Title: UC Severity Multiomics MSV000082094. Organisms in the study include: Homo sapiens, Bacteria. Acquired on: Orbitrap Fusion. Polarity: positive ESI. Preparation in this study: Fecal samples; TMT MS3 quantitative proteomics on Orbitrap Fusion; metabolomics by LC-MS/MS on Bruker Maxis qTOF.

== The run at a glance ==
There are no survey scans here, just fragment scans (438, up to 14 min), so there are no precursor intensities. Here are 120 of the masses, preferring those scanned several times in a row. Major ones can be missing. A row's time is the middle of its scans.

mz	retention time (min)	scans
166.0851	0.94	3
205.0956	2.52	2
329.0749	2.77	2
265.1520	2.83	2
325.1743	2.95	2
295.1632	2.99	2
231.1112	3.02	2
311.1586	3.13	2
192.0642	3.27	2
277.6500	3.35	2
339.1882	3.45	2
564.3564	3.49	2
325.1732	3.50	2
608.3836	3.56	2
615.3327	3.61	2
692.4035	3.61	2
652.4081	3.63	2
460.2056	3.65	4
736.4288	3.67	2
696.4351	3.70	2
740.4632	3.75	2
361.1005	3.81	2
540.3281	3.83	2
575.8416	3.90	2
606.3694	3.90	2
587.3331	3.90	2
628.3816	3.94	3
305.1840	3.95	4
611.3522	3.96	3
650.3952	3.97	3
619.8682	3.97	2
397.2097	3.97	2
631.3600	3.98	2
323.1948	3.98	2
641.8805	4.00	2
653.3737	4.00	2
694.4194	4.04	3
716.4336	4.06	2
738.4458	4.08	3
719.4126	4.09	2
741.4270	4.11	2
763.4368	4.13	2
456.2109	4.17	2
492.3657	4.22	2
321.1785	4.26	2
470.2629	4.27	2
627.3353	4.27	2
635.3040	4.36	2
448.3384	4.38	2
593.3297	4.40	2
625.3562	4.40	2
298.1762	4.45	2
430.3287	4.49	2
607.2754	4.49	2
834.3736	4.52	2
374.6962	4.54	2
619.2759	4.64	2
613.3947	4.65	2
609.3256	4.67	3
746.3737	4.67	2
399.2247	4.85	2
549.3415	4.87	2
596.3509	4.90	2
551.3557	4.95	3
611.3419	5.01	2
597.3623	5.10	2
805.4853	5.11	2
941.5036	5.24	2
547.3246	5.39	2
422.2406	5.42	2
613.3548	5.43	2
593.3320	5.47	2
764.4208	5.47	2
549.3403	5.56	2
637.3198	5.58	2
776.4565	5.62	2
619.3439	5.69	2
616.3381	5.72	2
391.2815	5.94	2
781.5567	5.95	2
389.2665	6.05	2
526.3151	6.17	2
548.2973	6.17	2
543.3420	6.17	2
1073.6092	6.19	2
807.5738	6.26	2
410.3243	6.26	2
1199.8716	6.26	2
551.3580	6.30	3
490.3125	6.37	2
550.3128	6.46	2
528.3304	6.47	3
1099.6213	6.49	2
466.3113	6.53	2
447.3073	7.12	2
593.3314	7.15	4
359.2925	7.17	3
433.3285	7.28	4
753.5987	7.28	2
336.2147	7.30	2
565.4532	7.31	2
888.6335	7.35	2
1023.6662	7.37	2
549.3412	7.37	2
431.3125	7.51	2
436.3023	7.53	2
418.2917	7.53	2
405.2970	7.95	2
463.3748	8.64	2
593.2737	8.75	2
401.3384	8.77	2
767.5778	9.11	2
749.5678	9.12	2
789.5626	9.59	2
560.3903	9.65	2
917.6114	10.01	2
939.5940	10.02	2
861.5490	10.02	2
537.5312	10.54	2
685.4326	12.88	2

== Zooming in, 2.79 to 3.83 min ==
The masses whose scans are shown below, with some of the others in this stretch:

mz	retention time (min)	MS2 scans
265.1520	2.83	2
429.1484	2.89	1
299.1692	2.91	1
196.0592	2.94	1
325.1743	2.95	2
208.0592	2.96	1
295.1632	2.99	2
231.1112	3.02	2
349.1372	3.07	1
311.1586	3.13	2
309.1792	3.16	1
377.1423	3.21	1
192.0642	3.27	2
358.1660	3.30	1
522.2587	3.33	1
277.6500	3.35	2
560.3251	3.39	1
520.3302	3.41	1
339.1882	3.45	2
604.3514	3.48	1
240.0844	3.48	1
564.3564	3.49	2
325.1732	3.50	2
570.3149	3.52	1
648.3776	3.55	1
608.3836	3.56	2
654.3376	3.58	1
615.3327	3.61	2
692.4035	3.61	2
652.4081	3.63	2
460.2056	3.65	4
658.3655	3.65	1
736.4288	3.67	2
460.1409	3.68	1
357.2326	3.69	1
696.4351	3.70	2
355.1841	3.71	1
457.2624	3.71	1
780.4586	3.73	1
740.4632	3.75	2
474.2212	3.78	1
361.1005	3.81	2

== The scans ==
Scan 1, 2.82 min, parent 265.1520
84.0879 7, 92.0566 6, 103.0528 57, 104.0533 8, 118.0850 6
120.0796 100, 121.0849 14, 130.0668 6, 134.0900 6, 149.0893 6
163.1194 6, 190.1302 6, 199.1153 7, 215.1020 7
Ion C14H21N2O3+, likely [M+H]+ of C14H20N2O3; structure open. Likely class: Carboxylic acids and derivatives.
Peak formulas, by exact mass: m/z 103.0528 C8H7+ (loss of C6H14N2O3); m/z 118.0850 C5H12NO2+ (loss of C9H9NO); m/z 120.0796 C8H10N+ (loss of C6H11NO3)

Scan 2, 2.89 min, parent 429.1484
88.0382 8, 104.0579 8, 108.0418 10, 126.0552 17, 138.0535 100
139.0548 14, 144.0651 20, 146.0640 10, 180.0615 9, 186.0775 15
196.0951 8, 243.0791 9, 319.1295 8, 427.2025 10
By mass alone: 144.0651 C6H10NO3+, 88.0382 C3H6NO2+.

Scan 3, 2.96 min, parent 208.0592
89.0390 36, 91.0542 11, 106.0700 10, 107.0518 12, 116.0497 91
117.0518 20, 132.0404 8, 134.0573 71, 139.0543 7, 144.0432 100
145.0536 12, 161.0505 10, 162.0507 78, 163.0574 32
Mass differences fit CH2O2 + H2O to 144.0432. By mass alone: 116.0497 C8H6N+, 91.0542 C7H7+, 89.0390 C7H5+.

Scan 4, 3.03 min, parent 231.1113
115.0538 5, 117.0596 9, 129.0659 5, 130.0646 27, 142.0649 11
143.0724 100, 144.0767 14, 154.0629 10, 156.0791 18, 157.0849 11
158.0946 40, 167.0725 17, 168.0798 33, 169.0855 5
C13H14N2O2, seen as [M+H]+. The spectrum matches Tetrahydroharman-3-carboxylic acid, CC1NC(C(=O)O)Cc2c1[nH]c1ccccc21 (MSI level 2). Compound class: Alkaloids and derivatives > Harmala alkaloids.
Peak formulas, by exact mass: m/z 115.0538 C9H7+ (loss of C4H8N2O2); m/z 129.0659 C5H9N2O2+ (loss of C8H6); m/z 130.0646 C9H8N+ indolylmethyl (quinolinium); m/z 142.0649 C10H8N+ (loss of C3H7NO2); m/z 156.0791 C11H10N+ (loss of C2H5NO2); m/z 158.0946 C11H12N+ (loss of C2H3NO2); m/z 168.0798 C12H10N+ (loss of CH5NO2)

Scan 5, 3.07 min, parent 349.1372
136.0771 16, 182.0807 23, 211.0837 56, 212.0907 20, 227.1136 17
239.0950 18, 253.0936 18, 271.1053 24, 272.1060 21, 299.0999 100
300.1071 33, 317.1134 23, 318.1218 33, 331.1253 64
Ion C17H21N2O6+, likely [M+H]+ of C17H20N2O6; structure open.
Peak formulas, by exact mass: m/z 182.0807 C9H12NO3+ (loss of C8H9NO3); m/z 212.0907 C10H14NO4+ (loss of C7H7NO2); m/z 271.1053 C15H15N2O3+ (loss of C2H6O3); m/z 299.0999 C16H15N2O4+; m/z 317.1134 C16H17N2O5+ (loss of CH4O); m/z 331.1253 C17H19N2O5+ (loss of H2O)

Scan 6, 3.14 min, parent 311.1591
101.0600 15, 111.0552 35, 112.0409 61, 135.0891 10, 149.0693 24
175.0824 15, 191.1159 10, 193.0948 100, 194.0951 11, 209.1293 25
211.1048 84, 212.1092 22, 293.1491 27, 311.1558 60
Mass differences fit H2O to 293.1491. By mass alone: 111.0552 C5H7N2O+.

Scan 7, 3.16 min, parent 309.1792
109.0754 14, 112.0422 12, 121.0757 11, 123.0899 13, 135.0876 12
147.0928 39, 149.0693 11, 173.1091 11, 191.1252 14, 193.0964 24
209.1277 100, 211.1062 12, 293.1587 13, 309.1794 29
Best ion formula, uncertain: C16H25N2O4+.
Peak formulas, by exact mass: m/z 109.0754 C6H9N2+; m/z 121.0757 C7H9N2+ (loss of C9H16O4); m/z 123.0899 C7H11N2+ (loss of C9H14O4); m/z 149.0693 C8H9N2O+ (loss of C8H16O3); m/z 193.0964 C10H13N2O2+ (loss of C6H12O2); m/z 209.1277 C11H17N2O2+ (loss of C5H8O2); m/z 211.1062 C10H15N2O3+ (loss of C6H10O); m/z 309.1794 C16H25N2O4+ (precursor)
Candidates for C16H24N2O4 [M+H]+, with the chance of each: COCOCC=CCc1cnccc1NC(=O)OC(C)(C)C: 0.23; none of these: 0.77

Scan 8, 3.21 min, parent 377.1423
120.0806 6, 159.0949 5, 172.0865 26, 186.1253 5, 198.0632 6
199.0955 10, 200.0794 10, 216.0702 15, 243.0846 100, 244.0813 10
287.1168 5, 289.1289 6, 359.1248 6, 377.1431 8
Tentatively Riboflavin, Cc1cc2nc3c(=O)[nH]c(=O)nc-3n(CC(O)C(O)C(O)CO)c2cc1C (C17H20N4O6, [M+H]+). Likely class: Pteridines and derivatives.
Peak formulas, by exact mass: m/z 120.0806 C8H10N+; m/z 172.0865 C10H10N3+; m/z 200.0794 C11H10N3O+ (loss of C6H11NO5); m/z 243.0846 C11H15O6+ (loss of C6H6N4); m/z 244.0813 C10H14NO6+ (loss of C7H7N3); m/z 289.1289 C14H17N4O3+ (loss of C3H4O3); m/z 377.1431 C17H21N4O6+ (precursor)
Candidates for C17H20N4O6 [M+H]+, with the chance of each: Riboflavin, Cc1cc2nc3c(=O)[nH]c(=O)nc-3n(CC(O)C(O)C(O)CO)c2cc1C: 0.60; Cc1cc2nc(-c3nnco3)c(=O)n(CC(O)C(O)C(O)CO)c2cc1C: 0.12; Cc1cc2nc3[nH]c(=O)n(CC(O)C(O)C(O)CO)c(=O)c3nc2cc1C: 0.05; Cc1cc2nc3c(=O)[nH]c(=O)[nH]c3nc2cc1CCC(O)C(O)C(O)CO: 0.03; none of these: 0.20

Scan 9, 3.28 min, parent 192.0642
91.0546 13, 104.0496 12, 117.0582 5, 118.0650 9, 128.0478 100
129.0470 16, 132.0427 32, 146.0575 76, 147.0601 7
Level 2: (2-oxo-2,3-dihydro-1H-indol-3-yl)acetic acid | C10H9NO3 | [M+H]+ | O=C(O)CC1C(=O)Nc2ccccc21 The isomer 2-oxo-1,2,3,4-tetrahydroquinoline-4-carboxylic acid (O=C1CC(C(=O)O)c2ccccc2N1) fits about as well. Compound class: Indoles and derivatives.
Peak formulas, by exact mass: m/z 91.0546 C7H7+ (loss of C3H3NO3); m/z 104.0496 C7H6N+ (loss of C3H4O3); m/z 118.0650 C8H8N+ (loss of C2H2O3); m/z 128.0478 C9H6N+ (loss of CH2O2 + H2O); m/z 132.0427 C8H6NO+ (loss of C2H4O2)

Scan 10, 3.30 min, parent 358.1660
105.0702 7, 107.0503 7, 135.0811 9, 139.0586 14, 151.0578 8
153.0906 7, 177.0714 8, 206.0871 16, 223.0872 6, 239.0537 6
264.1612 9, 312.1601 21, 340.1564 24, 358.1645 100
Mass differences fit H2O to 340.1564, CH2O2 to 312.1601. By mass alone: 135.0811 C9H11O+, 105.0702 C8H9+.

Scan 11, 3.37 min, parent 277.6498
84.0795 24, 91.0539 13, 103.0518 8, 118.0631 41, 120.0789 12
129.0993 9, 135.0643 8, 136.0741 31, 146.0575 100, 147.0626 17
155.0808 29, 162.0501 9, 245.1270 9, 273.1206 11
Unassigned.

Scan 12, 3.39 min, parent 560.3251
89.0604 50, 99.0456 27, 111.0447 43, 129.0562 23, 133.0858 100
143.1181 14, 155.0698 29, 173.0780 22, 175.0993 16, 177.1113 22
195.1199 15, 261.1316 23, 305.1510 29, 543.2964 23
Composition C24H50NO13+; not identified further. This scan alone may not settle the call.
Peak formulas, by exact mass: m/z 89.0604 C4H9O2+; m/z 111.0447 C6H7O2+; m/z 133.0858 C6H13O3+; m/z 155.0698 C8H11O3+; m/z 177.1113 C8H17O4+; m/z 261.1316 C12H21O6+; m/z 305.1510 C21H21O2+; m/z 543.2964 C24H47O13+ (loss of NH3)

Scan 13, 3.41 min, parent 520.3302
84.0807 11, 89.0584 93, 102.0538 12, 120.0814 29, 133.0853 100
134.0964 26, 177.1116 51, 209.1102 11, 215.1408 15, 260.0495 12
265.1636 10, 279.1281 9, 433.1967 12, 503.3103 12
Best ion formula, uncertain: C22H50NO12+.
Peak formulas, by exact mass: m/z 89.0584 C4H9O2+; m/z 133.0853 C6H13O3+; m/z 177.1116 C8H17O4+; m/z 215.1408 C15H19O+; m/z 265.1636 C12H25O6+

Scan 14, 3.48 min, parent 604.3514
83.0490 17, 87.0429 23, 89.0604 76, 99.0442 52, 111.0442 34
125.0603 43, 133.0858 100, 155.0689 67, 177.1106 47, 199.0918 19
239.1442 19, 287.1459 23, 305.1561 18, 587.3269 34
Ion C26H54NO14+, likely [M+NH4]+ of C26H50O14; structure open.
Peak formulas, by exact mass: m/z 83.0490 C5H7O+; m/z 87.0429 C4H7O2+; m/z 89.0604 C4H9O2+; m/z 99.0442 C5H7O2+; m/z 111.0442 C6H7O2+; m/z 125.0603 C7H9O2+; m/z 133.0858 C6H13O3+; m/z 155.0689 C8H11O3+; m/z 177.1106 C8H17O4+; m/z 239.1442 C17H19O+; m/z 287.1459 C14H23O6+; m/z 305.1561 C14H25O7+; m/z 587.3269 C26H51O14+ (loss of NH3)

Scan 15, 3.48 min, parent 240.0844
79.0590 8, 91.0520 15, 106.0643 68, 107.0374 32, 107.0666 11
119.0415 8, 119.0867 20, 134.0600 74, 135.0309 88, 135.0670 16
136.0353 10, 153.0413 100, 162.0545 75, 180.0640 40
Ion C11H14NO5+, likely [M+H]+ of C11H13NO5; structure open. Likely class: Carboxylic acids and derivatives.
Peak formulas, by exact mass: m/z 106.0643 C7H8N+ (loss of C4H6O5); m/z 134.0600 C8H8NO+ (loss of C3H6O4); m/z 162.0545 C9H8NO2+ (loss of C2H6O3); m/z 180.0640 C9H10NO3+ (loss of C2H4O2)

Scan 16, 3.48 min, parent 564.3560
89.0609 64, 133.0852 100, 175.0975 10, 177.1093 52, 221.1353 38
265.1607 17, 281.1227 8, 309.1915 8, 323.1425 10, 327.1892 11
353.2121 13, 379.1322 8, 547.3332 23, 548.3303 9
[M+NH4]+ of C24H50O13, probably dodecaethylene glycol, OCCOCCOCCOCCOCCOCCOCCOCCOCCOCCOCCOCCO.

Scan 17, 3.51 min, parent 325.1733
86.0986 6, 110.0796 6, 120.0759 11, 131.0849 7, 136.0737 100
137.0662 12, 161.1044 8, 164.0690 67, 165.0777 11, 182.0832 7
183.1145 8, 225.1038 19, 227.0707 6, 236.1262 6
Best ion formula, uncertain: C16H25N2O5+. The call may need more than this one scan.
Peak formulas, by exact mass: m/z 131.0849 C10H11+ (loss of C6H14N2O5); m/z 164.0690 C9H10NO2+ (loss of C7H15NO3); m/z 236.1262 C13H18NO3+ (loss of C3H7NO2)

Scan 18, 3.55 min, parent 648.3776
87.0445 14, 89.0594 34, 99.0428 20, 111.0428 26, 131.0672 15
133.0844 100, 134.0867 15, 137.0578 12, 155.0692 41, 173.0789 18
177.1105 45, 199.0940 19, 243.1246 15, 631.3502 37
Ion C28H58NO15+, likely [M+NH4]+ of C28H54O15; structure open.
Peak formulas, by exact mass: m/z 87.0445 C4H7O2+; m/z 89.0594 C4H9O2+; m/z 99.0428 C5H7O2+; m/z 111.0428 C6H7O2+; m/z 133.0844 C6H13O3+; m/z 155.0692 C8H11O3+; m/z 173.0789 C8H13O4+; m/z 177.1105 C8H17O4+; m/z 631.3502 C28H55O15+ (loss of NH3)
Candidates for C28H54O15 [M+NH4]+, with the chance of each: OCCOCCOCCOCCOCCOCCOC1COC2C(OCCOCCOCCOCCOCCO)COC12 (in silico): 0.08; O=C(O)CCCCC(=O)OCCOCCOCCOCCOCCOCCOCCOCCOCCOCCOCCO: 0.05; none of these: 0.87

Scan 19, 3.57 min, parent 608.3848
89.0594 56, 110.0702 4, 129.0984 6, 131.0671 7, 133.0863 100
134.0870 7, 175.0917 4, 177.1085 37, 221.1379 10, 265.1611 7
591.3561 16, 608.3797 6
Best structure, with high confidence: HO-PEG13-OH, OCCOCCOCCOCCOCCOCCOCCOCCOCCOCCOCCOCCOCCO (C26H54O14, [M+NH4]+). Likely class: Organooxygen compounds.
Peak formulas, by exact mass: m/z 89.0594 C4H9O2+ from *CCOCCO; m/z 133.0863 C6H13O3+ from *CCOCCOCCO; m/z 221.1379 C10H21O5+ from *CCOCCOCCOCCOCCO; m/z 591.3561 C26H55O14+ (loss of NH3); m/z 608.3797 C26H58NO14+ (precursor)
Candidates for C26H54O14 [M+NH4]+, with the chance of each: HO-PEG13-OH, OCCOCCOCCOCCOCCOCCOCCOCCOCCOCCOCCOCCOCCO: 0.93; none of these: 0.07

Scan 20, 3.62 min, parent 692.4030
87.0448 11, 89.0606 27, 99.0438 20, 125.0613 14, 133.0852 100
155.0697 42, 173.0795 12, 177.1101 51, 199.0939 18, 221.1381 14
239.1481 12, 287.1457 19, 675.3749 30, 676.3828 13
Best ion formula, uncertain: C30H62NO16+.
Peak formulas, by exact mass: m/z 87.0448 C4H7O2+; m/z 89.0606 C4H9O2+; m/z 99.0438 C5H7O2+; m/z 133.0852 C6H13O3+; m/z 155.0697 C8H11O3+; m/z 173.0795 C8H13O4+; m/z 177.1101 C8H17O4+; m/z 221.1381 C10H21O5+; m/z 239.1481 C10H23O6+; m/z 287.1457 C14H23O6+; m/z 675.3749 C30H59O16+ (loss of NH3)

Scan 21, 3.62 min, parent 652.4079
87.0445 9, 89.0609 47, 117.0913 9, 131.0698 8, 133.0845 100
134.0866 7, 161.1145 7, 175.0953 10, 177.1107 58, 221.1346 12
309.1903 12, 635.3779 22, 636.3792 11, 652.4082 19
[M+NH4]+ of C28H58O15, probably HO-PEG14-OH, OCCOCCOCCOCCOCCOCCOCCOCCOCCOCCOCCOCCOCCOCCO. Likely class: Organooxygen compounds.
Peak formulas, by exact mass: m/z 87.0445 C4H7O2+; m/z 117.0913 C6H13O2+; m/z 131.0698 C6H11O3+; m/z 133.0845 C6H13O3+ from *CCOCCOCCO; m/z 175.0953 C8H15O4+; m/z 177.1107 C8H17O4+ from *CCOCCOCCOCCO; m/z 309.1903 C14H29O7+ from *CCOCCOCCOCCOCCOCCOCCO; m/z 635.3779 C28H59O15+ (loss of NH3); m/z 652.4082 C28H62NO15+ (precursor)
Candidates for C28H58O15 [M+NH4]+, with the chance of each: HO-PEG14-OH, OCCOCCOCCOCCOCCOCCOCCOCCOCCOCCOCCOCCOCCOCCO: 0.84; none of these: 0.16

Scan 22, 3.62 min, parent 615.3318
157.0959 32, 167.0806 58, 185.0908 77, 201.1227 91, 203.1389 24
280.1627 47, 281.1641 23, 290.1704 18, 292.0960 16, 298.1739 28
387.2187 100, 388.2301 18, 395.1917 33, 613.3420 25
Ion C27H47N6O10+, likely [M+H]+ of C27H46N6O10; structure open. Likely class: Polypeptides.
Peak formulas, by exact mass: m/z 157.0959 C7H13N2O2+; m/z 167.0806 C8H11N2O2+; m/z 185.0908 C8H13N2O3+; m/z 201.1227 C9H17N2O3+; m/z 203.1389 C9H19N2O3+; m/z 290.1704 C12H24N3O5+; m/z 298.1739 C14H24N3O4+

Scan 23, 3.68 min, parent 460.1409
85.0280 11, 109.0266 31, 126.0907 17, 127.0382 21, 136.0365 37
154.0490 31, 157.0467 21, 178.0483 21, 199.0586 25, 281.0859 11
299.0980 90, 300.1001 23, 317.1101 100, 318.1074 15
Mass differences fit C12H20O10 to 136.0365. By mass alone: 85.0280 C4H5O2+.

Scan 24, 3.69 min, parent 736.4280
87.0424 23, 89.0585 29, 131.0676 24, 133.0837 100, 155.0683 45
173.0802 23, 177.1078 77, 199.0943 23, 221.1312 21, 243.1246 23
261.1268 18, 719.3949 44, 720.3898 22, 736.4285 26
Best ion formula, uncertain: C32H66NO17+.

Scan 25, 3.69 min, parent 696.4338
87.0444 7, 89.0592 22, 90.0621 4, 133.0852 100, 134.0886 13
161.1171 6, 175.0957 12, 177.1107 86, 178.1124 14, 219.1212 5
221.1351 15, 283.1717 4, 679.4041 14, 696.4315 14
[M+NH4]+ of C30H62O16, probably HO-PEG15-OH, OCCOCCOCCOCCOCCOCCOCCOCCOCCOCCOCCOCCOCCOCCOCCO. Likely class: Organooxygen compounds.
Peak formulas, by exact mass: m/z 87.0444 C4H7O2+; m/z 89.0592 C4H9O2+ from *CCOCCO; m/z 133.0852 C6H13O3+ from *CCOCCOCCO; m/z 161.1171 C8H17O3+; m/z 175.0957 C8H15O4+; m/z 177.1107 C8H17O4+ from *CCOCCOCCOCCO; m/z 219.1212 C10H19O5+; m/z 283.1717 C12H27O7+ from *OCCOCCOCCOCCOCCOCCO; m/z 679.4041 C30H63O16+ (loss of NH3); m/z 696.4315 C30H66NO16+ (precursor)
Candidates for C30H62O16 [M+NH4]+, with the chance of each: HO-PEG15-OH, OCCOCCOCCOCCOCCOCCOCCOCCOCCOCCOCCOCCOCCOCCOCCO: 0.85; none of these: 0.15

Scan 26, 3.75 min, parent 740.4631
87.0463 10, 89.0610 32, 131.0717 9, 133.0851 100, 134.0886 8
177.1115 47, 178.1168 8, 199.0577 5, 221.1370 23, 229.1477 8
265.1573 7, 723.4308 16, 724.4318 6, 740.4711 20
Tentatively HO-PEG16-OH, OCCOCCOCCOCCOCCOCCOCCOCCOCCOCCOCCOCCOCCOCCOCCOCCO (C32H66O17, [M+NH4]+). Likely class: Organooxygen compounds.
Peak formulas, by exact mass: m/z 133.0851 C6H13O3+; m/z 177.1115 C8H17O4+; m/z 199.0577 C9H11O5+; m/z 221.1370 C10H21O5+; m/z 265.1573 C19H21O+; m/z 723.4308 C32H67O17+ (loss of NH3)
Candidates for C32H66O17 [M+NH4]+, with the chance of each: HO-PEG16-OH, OCCOCCOCCOCCOCCOCCOCCOCCOCCOCCOCCOCCOCCOCCOCCOCCO: 0.66; none of these: 0.34

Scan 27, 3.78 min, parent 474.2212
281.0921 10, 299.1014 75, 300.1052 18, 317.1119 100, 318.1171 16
Composition C24H32N3O7+; not identified further.
Peak formulas, by exact mass: m/z 281.0921 C16H13N2O3+ (loss of C8H19NO4); m/z 299.1014 C16H15N2O4+ (loss of C8H17NO3); m/z 317.1119 C16H17N2O5+ (loss of C8H15NO2)

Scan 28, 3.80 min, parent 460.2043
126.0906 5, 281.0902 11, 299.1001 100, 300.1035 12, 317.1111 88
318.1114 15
Best ion formula, uncertain: C23H30N3O7+.
Peak formulas, by exact mass: m/z 126.0906 C7H12NO+; m/z 281.0902 C16H13N2O3+ (loss of C7H17NO4); m/z 299.1001 C16H15N2O4+ (loss of C7H15NO3); m/z 317.1111 C16H17N2O5+ (loss of C7H13NO2); m/z 318.1114 C20H16NO3+

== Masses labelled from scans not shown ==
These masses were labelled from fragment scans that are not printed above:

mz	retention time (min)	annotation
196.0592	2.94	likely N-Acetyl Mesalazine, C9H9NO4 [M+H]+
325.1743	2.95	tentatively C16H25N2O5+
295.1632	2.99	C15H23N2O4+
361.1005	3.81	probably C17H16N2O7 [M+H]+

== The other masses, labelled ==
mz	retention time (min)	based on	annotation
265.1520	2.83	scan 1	probably C14H20N2O3 [M+H]+
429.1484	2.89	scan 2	not assigned
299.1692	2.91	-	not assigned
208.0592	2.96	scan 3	not assigned
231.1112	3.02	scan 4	putatively Tetrahydroharman-3-carboxylic acid, C13H14N2O2 [M+H]+
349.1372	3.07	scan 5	probably C17H20N2O6 [M+H]+
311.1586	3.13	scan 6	not assigned
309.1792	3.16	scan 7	tentatively C16H25N2O4+
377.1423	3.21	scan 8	tentatively Riboflavin, C17H20N4O6 [M+H]+
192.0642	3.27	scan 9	putatively (2-oxo-2,3-dihydro-1H-indol-3-yl)acetic acid or an isomer, C10H9NO3 [M+H]+
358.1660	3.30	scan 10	not assigned
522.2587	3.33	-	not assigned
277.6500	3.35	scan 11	not assigned
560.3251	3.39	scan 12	probably C24H50NO13+, in a PEG-type series, so probably a contaminant
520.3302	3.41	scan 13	tentatively C22H50NO12+, in a PEG-type series, so probably a contaminant
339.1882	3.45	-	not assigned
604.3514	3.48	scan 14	probably C26H50O14 [M+NH4]+, in a PEG-type series, so probably a contaminant
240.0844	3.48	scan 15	probably C11H13NO5 [M+H]+
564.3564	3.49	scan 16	likely dodecaethylene glycol, C24H50O13 [M+NH4]+, usually a lab contaminant
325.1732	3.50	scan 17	tentatively C16H25N2O5+
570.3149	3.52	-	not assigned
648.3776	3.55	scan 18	probably C28H54O15 [M+NH4]+, in a PEG-type series, so probably a contaminant
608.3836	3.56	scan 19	HO-PEG13-OH, C26H54O14 [M+NH4]+, usually a lab contaminant
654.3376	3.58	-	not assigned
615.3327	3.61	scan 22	probably C27H46N6O10 [M+H]+
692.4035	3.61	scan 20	tentatively C30H62NO16+, in a PEG-type series, so probably a contaminant
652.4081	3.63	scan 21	likely HO-PEG14-OH, C28H58O15 [M+NH4]+, usually a lab contaminant
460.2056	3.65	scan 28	tentatively C23H30N3O7+
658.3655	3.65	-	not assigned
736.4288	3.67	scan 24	tentatively C32H66NO17+, in a PEG-type series, so probably a contaminant
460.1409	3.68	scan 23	not assigned
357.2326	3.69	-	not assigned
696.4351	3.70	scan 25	likely HO-PEG15-OH, C30H62O16 [M+NH4]+, usually a lab contaminant
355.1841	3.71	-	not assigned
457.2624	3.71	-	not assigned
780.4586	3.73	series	likely an ethoxylated polymer, in a series with steps of C2H4O
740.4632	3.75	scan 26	tentatively HO-PEG16-OH, C32H66O17 [M+NH4]+, usually a lab contaminant
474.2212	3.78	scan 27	C24H32N3O7+